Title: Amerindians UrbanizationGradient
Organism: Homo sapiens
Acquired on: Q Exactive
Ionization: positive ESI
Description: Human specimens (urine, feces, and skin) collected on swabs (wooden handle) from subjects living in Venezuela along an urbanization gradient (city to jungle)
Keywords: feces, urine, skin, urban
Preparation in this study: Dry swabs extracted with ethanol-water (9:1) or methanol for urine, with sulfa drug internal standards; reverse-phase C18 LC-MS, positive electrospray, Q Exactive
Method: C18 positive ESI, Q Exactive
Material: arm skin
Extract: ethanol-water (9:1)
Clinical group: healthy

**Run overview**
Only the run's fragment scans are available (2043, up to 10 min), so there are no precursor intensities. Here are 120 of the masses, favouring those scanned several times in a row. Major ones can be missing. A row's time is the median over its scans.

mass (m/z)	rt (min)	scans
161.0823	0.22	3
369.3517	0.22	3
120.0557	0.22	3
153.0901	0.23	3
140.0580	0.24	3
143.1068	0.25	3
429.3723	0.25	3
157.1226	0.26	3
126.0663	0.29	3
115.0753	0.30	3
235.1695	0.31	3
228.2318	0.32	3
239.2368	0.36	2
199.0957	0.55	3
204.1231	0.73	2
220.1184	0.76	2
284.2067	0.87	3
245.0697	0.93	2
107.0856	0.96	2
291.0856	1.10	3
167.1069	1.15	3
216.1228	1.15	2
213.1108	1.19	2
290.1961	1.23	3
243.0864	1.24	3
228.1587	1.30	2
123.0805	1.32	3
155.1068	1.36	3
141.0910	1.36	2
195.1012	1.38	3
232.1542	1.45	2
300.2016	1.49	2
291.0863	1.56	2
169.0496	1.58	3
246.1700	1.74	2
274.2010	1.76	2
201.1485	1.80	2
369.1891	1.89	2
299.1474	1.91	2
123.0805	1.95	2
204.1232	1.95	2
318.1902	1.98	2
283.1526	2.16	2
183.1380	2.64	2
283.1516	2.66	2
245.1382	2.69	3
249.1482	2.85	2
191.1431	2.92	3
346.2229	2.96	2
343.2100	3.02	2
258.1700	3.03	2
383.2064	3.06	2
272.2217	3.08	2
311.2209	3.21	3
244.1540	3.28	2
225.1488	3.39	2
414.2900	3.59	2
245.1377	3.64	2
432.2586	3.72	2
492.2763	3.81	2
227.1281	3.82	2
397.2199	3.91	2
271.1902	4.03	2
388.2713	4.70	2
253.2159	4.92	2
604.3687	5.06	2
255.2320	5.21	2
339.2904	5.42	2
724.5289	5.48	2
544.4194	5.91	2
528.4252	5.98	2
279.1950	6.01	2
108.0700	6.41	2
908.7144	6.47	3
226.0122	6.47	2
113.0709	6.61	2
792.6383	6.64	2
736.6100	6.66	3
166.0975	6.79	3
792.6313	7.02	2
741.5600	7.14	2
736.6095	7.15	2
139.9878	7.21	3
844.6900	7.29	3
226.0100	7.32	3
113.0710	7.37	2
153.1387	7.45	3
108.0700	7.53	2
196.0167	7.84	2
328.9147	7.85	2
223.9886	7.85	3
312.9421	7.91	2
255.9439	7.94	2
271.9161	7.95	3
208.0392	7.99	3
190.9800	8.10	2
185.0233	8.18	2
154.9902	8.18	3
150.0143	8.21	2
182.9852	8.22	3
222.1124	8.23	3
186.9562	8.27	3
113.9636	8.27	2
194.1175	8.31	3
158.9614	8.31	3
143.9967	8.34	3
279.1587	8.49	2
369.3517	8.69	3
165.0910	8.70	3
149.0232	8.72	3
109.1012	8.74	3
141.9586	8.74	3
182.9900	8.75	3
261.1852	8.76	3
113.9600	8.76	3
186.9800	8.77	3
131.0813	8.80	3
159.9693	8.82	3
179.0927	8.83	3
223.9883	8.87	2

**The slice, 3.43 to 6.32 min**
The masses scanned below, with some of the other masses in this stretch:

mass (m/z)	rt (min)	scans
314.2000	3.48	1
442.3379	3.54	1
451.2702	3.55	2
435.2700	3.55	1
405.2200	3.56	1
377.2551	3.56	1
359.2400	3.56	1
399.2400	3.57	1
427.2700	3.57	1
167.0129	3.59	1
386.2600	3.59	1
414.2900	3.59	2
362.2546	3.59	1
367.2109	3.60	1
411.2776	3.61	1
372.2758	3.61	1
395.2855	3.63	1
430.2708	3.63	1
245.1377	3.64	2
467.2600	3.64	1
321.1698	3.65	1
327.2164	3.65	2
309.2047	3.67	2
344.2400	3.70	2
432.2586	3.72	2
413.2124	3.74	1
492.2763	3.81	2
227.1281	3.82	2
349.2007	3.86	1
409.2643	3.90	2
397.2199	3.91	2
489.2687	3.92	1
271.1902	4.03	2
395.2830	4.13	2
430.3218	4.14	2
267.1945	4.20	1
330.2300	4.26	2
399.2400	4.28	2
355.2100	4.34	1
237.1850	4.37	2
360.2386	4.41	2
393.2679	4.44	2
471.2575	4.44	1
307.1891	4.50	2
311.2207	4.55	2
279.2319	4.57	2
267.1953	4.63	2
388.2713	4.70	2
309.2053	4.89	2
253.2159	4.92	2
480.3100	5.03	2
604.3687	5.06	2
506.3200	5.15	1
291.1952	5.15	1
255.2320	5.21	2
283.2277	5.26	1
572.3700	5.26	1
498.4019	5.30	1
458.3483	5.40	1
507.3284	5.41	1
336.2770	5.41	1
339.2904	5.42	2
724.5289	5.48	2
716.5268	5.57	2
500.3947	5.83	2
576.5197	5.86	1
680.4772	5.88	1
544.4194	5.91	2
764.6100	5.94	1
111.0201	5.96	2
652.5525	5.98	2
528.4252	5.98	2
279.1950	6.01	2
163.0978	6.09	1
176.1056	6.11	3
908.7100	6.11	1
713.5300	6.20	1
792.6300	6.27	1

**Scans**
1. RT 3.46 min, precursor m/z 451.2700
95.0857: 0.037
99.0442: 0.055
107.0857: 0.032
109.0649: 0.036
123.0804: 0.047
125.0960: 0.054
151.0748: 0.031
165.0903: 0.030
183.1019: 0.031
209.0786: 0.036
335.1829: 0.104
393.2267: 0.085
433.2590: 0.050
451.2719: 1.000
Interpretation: Ion formula probably C25H39O7+. A better scan would help confirm this. Estimated probability 0.71.
Peaks: 95.0857 = C7H11+; 99.0442 = C5H7O2+; 107.0857 = C8H11+; 109.0649 = C7H9O+; 151.0748 = C9H11O2+; 165.0903 = C10H13O2+; 183.1019 = C10H15O3+; 393.2267 = C22H33O6+; 433.2590 = C25H37O6+; 451.2719 = precursor

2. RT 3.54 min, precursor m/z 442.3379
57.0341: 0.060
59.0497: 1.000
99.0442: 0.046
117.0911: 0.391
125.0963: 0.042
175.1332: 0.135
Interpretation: [M+NH4]+ of C21H44O8, probably PPG (7), CC(O)COC(C)COC(C)COC(C)COC(C)COC(C)COC(C)CO. Estimated probability 0.71. Class: Organooxygen compounds.
Peaks: 57.0341 = C3H5O+; 59.0497 = C3H7O+; 99.0442 = C5H7O2+; 117.0911 = C6H13O2+; 175.1332 = C9H19O3+
Candidates for C21H44O8 [M+NH4]+, with the chance of each: PPG (7), CC(O)COC(C)COC(C)COC(C)COC(C)COC(C)COC(C)CO: 71%; CC(O)COCC(C)OCC(C)OCC(C)OCC(C)OCC(C)OCC(C)O: 5%; not listed: 24%

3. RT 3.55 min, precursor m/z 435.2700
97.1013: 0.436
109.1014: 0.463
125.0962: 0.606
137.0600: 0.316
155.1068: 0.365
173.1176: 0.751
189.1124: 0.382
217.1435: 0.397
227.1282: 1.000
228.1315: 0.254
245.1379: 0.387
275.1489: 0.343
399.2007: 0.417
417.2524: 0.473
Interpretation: Small ions: 173.1176 C9H17O3+, 155.1068 C9H15O2+, 109.1014 C8H13+, 97.1013 C7H13+. Tentative formulas, best first: C20H39N2O8+ 0.38.

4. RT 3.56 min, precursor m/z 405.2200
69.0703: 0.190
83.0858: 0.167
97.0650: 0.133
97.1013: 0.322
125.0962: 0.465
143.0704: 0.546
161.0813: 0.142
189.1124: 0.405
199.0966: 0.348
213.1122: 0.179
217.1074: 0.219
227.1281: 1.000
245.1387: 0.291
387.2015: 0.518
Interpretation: Small ions: 143.0704 C7H11O3+, 97.1013 C7H13+, 97.0650 C6H9O+, 83.0858 C6H11+, 69.0703 C5H9+.

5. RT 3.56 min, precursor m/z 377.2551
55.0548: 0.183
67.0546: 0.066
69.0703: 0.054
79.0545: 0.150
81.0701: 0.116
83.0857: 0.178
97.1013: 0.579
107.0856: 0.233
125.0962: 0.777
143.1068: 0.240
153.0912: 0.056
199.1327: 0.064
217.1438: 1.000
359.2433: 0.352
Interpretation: Ion formula probably C19H37O7+.
Peaks: 55.0548 = C4H7+; 67.0546 = C5H7+; 69.0703 = C5H9+; 79.0545 = C6H7+; 81.0701 = C6H9+; 83.0857 = C6H11+; 97.1013 = C7H13+; 107.0856 = C8H11+; 143.1068 = C8H15O2+; 153.0912 = C9H13O2+; 199.1327 = C11H19O3+; 217.1438 = C11H21O4+; 359.2433 = C19H35O6+

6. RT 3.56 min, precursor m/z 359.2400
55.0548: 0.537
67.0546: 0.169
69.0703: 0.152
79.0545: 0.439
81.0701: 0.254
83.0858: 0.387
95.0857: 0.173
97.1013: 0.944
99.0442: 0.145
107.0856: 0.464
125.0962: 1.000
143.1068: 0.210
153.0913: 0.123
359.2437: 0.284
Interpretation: Small ions: 143.1068 C8H15O2+, 107.0856 C8H11+, 99.0442 C5H7O2+, 97.1013 C7H13+, 95.0857 C7H11+, 83.0858 C6H11+, 81.0701 C6H9+, 79.0545 C6H7+, 69.0703 C5H9+, 67.0546 C5H7+, 55.0548 C4H7+.

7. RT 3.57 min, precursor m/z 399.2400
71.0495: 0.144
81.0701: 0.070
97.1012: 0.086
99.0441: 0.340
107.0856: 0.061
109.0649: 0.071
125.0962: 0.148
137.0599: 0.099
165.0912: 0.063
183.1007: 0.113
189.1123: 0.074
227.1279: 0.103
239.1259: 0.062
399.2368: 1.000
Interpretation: C21H35O7+; most likely C21H34O7 as [M+H]+. No structure assigned. Estimated probability 0.70.
Peaks: 71.0495 = C4H7O+; 81.0701 = C6H9+; 97.1012 = C7H13+; 99.0441 = C5H7O2+; 107.0856 = C8H11+; 109.0649 = C7H9O+; 137.0599 = C8H9O2+; 165.0912 = C10H13O2+; 189.1123 = C9H17O4+; 227.1279 = C12H19O4+; 399.2368 = precursor

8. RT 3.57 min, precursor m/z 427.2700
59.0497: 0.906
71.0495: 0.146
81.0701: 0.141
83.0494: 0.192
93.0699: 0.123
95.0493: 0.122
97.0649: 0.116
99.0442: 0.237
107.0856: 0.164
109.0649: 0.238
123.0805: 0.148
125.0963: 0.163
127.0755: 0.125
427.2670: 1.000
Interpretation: Tentative formulas, best first: C23H39O7+ 0.67; C24H35N4O3+ 0.20. If C23H39O7+: assigned product ions: 127.0755 C7H11O2+, 109.0649 C7H9O+, 107.0856 C8H11+, 99.0442 C5H7O2+, 97.0649 C6H9O+, 95.0493 C6H7O+, 93.0699 C7H9+, 83.0494 C5H7O+, 81.0701 C6H9+, 71.0495 C4H7O+, 59.0497 C3H7O+. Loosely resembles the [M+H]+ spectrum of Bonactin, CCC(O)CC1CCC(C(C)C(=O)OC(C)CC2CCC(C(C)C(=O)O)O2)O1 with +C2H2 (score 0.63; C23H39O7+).

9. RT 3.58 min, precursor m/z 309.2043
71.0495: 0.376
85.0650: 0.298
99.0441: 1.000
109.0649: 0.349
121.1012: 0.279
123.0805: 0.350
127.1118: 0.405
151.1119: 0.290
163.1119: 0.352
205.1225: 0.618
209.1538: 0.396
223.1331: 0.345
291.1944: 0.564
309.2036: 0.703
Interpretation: Neutral losses: H2O to 291.1944. Small ions: 163.1119 C11H15O+, 151.1119 C10H15O+, 127.1118 C8H15O+, 109.0649 C7H9O+, 99.0441 C5H7O2+, 85.0650 C5H9O+, 71.0495 C4H7O+. Tentative formulas, best first: C16H30NaO4+ 0.12. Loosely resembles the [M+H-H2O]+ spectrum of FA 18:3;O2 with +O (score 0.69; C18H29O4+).

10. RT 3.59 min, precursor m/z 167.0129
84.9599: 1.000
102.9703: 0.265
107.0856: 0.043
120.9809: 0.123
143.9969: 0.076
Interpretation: Likely inorganic or metal-containing ion. Estimated probability 0.80.

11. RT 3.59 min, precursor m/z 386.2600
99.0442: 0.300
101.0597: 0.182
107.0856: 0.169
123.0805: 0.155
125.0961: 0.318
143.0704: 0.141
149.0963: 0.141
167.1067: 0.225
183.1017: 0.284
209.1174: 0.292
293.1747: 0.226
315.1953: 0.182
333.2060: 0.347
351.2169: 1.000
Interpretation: Small ions: 149.0963 C10H13O+, 143.0704 C7H11O3+, 107.0856 C8H11+, 101.0597 C5H9O2+, 99.0442 C5H7O2+.

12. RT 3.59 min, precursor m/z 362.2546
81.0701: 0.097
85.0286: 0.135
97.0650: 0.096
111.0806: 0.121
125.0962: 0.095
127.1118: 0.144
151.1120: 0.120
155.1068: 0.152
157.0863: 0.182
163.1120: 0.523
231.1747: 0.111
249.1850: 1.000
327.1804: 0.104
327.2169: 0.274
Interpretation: C18H36NO6+; most likely C18H32O6 as [M+NH4]+. No structure assigned. Estimated probability 0.80.
Peaks: 81.0701 = C6H9+; 85.0286 = C4H5O2+; 97.0650 = C6H9O+; 111.0806 = C7H11O+; 127.1118 = C8H15O+; 151.1120 = C10H15O+; 155.1068 = C9H15O2+; 157.0863 = C8H13O3+; 163.1120 = C11H15O+; 231.1747 = C16H23O+; 249.1850 = C16H25O2+; 327.2169 = C18H31O5+

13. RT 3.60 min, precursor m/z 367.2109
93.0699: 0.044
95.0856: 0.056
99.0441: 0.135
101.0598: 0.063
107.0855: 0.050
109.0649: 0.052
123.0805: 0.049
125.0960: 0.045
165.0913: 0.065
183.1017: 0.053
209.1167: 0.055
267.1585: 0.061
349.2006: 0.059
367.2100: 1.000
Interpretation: Elutes with scan 12, and the two masses fit one molecule, C18H32O6, as [M+NH4]+ there and [M+Na]+ here. Going by this scan only: Composition C20H31O6+; not identified further. A better scan would help confirm this. Estimated probability 0.93.
Peaks: 93.0699 = C7H9+; 95.0856 = C7H11+; 99.0441 = C5H7O2+; 101.0598 = C5H9O2+; 107.0855 = C8H11+; 109.0649 = C7H9O+; 165.0913 = C10H13O2+; 183.1017 = C10H15O3+; 209.1167 = C12H17O3+; 267.1585 = C15H23O4+; 349.2006 = C20H29O5+; 367.2100 = precursor

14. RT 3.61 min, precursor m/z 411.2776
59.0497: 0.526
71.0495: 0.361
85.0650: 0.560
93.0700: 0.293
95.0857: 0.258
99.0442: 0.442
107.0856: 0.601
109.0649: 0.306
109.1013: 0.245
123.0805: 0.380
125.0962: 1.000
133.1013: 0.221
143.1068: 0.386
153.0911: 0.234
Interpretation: Small ions: 143.1068 C8H15O2+, 109.1013 C8H13+, 109.0649 C7H9O+, 107.0856 C8H11+, 99.0442 C5H7O2+, 95.0857 C7H11+, 93.0700 C7H9+, 85.0650 C5H9O+, 71.0495 C4H7O+, 59.0497 C3H7O+.

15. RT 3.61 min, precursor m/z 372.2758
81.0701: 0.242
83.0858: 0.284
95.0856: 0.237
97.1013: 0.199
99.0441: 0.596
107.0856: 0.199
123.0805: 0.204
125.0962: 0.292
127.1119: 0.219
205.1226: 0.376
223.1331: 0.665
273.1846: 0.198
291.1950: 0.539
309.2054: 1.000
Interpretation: Ion formula probably C20H38NO5+. A better scan would help confirm this. Estimated probability 0.85.
Peaks: 81.0701 = C6H9+; 83.0858 = C6H11+; 95.0856 = C7H11+; 97.1013 = C7H13+; 99.0441 = C5H7O2+; 107.0856 = C8H11+; 127.1119 = C8H15O+; 273.1846 = C18H25O2+; 291.1950 = C18H27O3+; 309.2054 = C18H29O4+

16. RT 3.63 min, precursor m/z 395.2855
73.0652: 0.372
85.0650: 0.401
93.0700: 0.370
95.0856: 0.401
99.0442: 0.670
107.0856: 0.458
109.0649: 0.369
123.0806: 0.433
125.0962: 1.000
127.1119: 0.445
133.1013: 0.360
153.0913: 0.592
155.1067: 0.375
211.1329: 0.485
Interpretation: Small ions: 127.1119 C8H15O+, 109.0649 C7H9O+, 107.0856 C8H11+, 99.0442 C5H7O2+, 95.0856 C7H11+, 93.0700 C7H9+, 85.0650 C5H9O+, 73.0652 C4H9O+.

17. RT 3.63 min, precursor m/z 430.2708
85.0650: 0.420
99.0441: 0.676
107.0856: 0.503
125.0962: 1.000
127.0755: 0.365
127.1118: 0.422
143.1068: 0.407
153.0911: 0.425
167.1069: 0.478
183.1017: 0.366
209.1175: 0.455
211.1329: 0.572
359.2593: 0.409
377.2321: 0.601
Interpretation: Ion formula probably C24H36N3O4+. A better scan would help confirm this. Estimated probability 0.88.
Peaks: 85.0650 = C5H9O+; 99.0441 = C5H7O2+; 107.0856 = C8H11+; 127.0755 = C7H11O2+; 127.1118 = C8H15O+; 143.1068 = C8H15O2+; 153.0911 = C9H13O2+; 167.1069 = C10H15O2+; 183.1017 = C10H15O3+; 209.1175 = C12H17O3+; 211.1329 = C12H19O3+; 359.2593 = C23H35O3+; 377.2321 = C20H31N3O4+•

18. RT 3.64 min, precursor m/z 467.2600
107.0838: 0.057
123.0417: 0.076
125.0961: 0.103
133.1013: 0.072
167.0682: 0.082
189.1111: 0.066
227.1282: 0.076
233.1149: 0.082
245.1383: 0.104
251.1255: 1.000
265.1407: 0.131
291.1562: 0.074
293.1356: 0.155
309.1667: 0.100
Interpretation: No annotation.

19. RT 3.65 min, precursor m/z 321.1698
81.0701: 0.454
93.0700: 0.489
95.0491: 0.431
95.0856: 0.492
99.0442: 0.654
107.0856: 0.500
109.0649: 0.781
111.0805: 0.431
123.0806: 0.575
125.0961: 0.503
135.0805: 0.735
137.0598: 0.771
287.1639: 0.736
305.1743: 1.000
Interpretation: Composition C18H25O5+; not identified further. Another ion of the same compound would help confirm this. Estimated probability 0.97.
Peaks: 81.0701 = C6H9+; 93.0700 = C7H9+; 95.0491 = C6H7O+; 95.0856 = C7H11+; 99.0442 = C5H7O2+; 107.0856 = C8H11+; 109.0649 = C7H9O+; 111.0805 = C7H11O+; 137.0598 = C8H9O2+

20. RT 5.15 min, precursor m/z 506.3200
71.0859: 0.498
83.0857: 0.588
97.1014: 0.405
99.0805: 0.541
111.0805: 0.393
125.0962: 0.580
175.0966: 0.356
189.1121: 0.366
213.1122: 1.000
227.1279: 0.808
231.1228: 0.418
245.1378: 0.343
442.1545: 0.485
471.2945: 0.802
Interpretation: Small ions: 99.0805 C6H11O+, 97.1014 C7H13+, 83.0857 C6H11+, 71.0859 C5H11+.

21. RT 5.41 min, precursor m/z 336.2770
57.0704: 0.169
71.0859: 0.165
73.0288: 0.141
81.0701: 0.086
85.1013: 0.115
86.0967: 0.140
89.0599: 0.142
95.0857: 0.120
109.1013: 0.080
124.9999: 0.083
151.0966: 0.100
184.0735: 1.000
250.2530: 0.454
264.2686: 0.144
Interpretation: Small ions: 109.1013 C8H13+, 95.0857 C7H11+, 89.0599 C4H9O2+, 86.0967 C5H12N+, 85.1013 C6H13+, 81.0701 C6H9+, 73.0288 C3H5O2+, 71.0859 C5H11+, 57.0704 C4H9+.

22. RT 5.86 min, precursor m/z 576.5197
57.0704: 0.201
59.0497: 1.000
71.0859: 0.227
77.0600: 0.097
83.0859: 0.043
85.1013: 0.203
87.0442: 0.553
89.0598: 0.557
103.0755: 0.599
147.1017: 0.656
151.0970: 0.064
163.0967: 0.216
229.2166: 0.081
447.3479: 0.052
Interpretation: Tentative formulas, best first: C33H70NO6+ 0.86. The first would be C33H66O6 as [M+NH4]+. If C33H70NO6+: peaks explained: 229.2166 C14H29O2+, 163.0967 C7H15O4+, 151.0970 C6H15O4+, 147.1017 C7H15O3+, 103.0755 C5H11O2+, 87.0442 C4H7O2+, 85.1013 C6H13+, 83.0859 C6H11+, 77.0600 C3H9O2+, 71.0859 C5H11+, 59.0497 C3H7O+, 57.0704 C4H9+.

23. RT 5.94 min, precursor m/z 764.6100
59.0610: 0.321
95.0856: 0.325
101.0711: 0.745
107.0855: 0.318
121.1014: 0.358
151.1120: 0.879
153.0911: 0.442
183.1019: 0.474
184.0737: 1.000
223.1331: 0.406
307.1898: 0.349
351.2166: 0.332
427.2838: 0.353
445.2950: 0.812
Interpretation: Small ions: 151.1120 C10H15O+, 107.0855 C8H11+, 101.0711 C4H9N2O+, 95.0856 C7H11+, 59.0610 C2H7N2+.

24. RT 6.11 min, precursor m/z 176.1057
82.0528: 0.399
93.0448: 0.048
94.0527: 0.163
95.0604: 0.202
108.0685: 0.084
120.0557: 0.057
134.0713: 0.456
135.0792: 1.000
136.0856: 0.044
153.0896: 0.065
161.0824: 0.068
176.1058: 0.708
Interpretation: Ion formula probably C9H15NNaO+. Another ion of the same compound would help confirm this.

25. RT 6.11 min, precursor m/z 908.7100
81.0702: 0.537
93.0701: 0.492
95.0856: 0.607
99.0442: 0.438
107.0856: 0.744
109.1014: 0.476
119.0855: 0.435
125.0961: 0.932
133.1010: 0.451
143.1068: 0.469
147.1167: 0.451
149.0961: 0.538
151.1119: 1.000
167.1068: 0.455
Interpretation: Small ions: 151.1119 C10H15O+, 147.1167 C11H15+, 143.1068 C8H15O2+, 119.0855 C9H11+, 109.1014 C8H13+, 107.0856 C8H11+, 99.0442 C5H7O2+, 95.0856 C7H11+, 93.0701 C7H9+, 81.0702 C6H9+.

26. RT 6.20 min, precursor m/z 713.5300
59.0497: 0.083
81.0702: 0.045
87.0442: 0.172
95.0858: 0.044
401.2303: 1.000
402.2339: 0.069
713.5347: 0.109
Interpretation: Small ions: 87.0442 C4H7O2+, 59.0497 C3H7O+. Tentative formulas, best first: C39H73N2O9+ 0.46.

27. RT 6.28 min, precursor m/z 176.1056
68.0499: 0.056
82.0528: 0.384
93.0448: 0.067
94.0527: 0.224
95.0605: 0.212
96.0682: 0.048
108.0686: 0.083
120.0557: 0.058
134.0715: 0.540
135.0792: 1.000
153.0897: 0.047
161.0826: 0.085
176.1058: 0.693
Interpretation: Small ions: 134.0715 C7H8N3+, 120.0557 C6H6N3+, 68.0499 C4H6N+.

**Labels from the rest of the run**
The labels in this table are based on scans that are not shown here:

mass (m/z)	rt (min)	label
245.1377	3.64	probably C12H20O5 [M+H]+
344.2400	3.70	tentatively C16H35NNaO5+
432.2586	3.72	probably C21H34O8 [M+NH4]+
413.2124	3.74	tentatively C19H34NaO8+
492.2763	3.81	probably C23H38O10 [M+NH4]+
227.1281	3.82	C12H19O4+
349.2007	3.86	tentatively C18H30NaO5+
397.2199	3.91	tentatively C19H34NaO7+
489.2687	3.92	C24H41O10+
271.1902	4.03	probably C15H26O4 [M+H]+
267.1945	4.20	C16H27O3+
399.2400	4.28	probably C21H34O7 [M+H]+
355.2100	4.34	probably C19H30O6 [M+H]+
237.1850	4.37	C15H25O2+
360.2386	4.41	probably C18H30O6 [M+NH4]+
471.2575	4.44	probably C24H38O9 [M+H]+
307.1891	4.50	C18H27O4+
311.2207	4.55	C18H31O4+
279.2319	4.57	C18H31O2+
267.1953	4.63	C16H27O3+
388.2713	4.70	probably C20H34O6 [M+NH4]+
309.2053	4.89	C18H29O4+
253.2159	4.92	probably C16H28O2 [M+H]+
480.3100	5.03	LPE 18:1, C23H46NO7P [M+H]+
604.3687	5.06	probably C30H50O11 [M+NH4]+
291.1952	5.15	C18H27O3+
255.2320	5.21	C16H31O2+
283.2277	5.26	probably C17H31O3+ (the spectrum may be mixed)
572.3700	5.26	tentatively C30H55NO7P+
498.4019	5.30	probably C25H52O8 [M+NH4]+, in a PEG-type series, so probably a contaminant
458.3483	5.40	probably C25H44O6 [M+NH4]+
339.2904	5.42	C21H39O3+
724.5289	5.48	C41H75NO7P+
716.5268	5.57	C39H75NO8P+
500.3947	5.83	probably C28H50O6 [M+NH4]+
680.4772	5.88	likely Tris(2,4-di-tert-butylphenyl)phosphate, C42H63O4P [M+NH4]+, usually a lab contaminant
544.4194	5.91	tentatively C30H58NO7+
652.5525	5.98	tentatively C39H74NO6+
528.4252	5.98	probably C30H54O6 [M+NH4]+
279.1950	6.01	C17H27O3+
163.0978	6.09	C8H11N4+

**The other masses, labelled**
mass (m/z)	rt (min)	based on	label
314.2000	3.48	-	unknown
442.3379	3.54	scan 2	likely PPG (7), C21H44O8 [M+NH4]+, usually a lab contaminant
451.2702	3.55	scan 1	tentatively C25H39O7+
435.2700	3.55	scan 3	unknown
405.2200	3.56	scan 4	unknown
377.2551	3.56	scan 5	tentatively C19H37O7+
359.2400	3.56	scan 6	unknown
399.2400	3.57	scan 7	probably C21H34O7 [M+H]+
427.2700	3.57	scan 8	unknown
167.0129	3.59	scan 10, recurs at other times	probably an inorganic or metal-containing ion (perhaps background, or a peak's tail)
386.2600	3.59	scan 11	unknown
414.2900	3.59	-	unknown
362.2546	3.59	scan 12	probably C18H32O6 [M+NH4]+
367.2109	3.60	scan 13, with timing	probably C20H31O6+, though it may just be [M+Na]+ of the molecule that gives 362.2546 (C18H32O6)
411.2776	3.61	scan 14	unknown
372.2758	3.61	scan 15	tentatively C20H38NO5+
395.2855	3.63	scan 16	unknown
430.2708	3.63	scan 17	tentatively C24H36N3O4+
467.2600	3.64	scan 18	unknown
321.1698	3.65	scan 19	probably C18H25O5+
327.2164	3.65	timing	probably [M+H-H2O]+ of the molecule that gives 362.2546 (C18H32O6)
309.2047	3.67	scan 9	unknown
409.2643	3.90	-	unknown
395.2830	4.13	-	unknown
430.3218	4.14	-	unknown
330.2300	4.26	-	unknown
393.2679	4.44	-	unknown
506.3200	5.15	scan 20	unknown
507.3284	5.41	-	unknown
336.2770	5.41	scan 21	unknown
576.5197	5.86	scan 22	unknown
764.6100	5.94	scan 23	unknown
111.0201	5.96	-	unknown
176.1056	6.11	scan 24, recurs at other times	tentatively C9H15NNaO+ (perhaps background, or a peak's tail)
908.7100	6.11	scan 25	unknown
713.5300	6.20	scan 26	unknown
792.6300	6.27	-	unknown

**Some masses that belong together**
- At 3.59 min, 2 masses probably come from one molecule, C18H32O6: 362.2546 [M+NH4]+ and 327.2164 [M+H-H2O]+.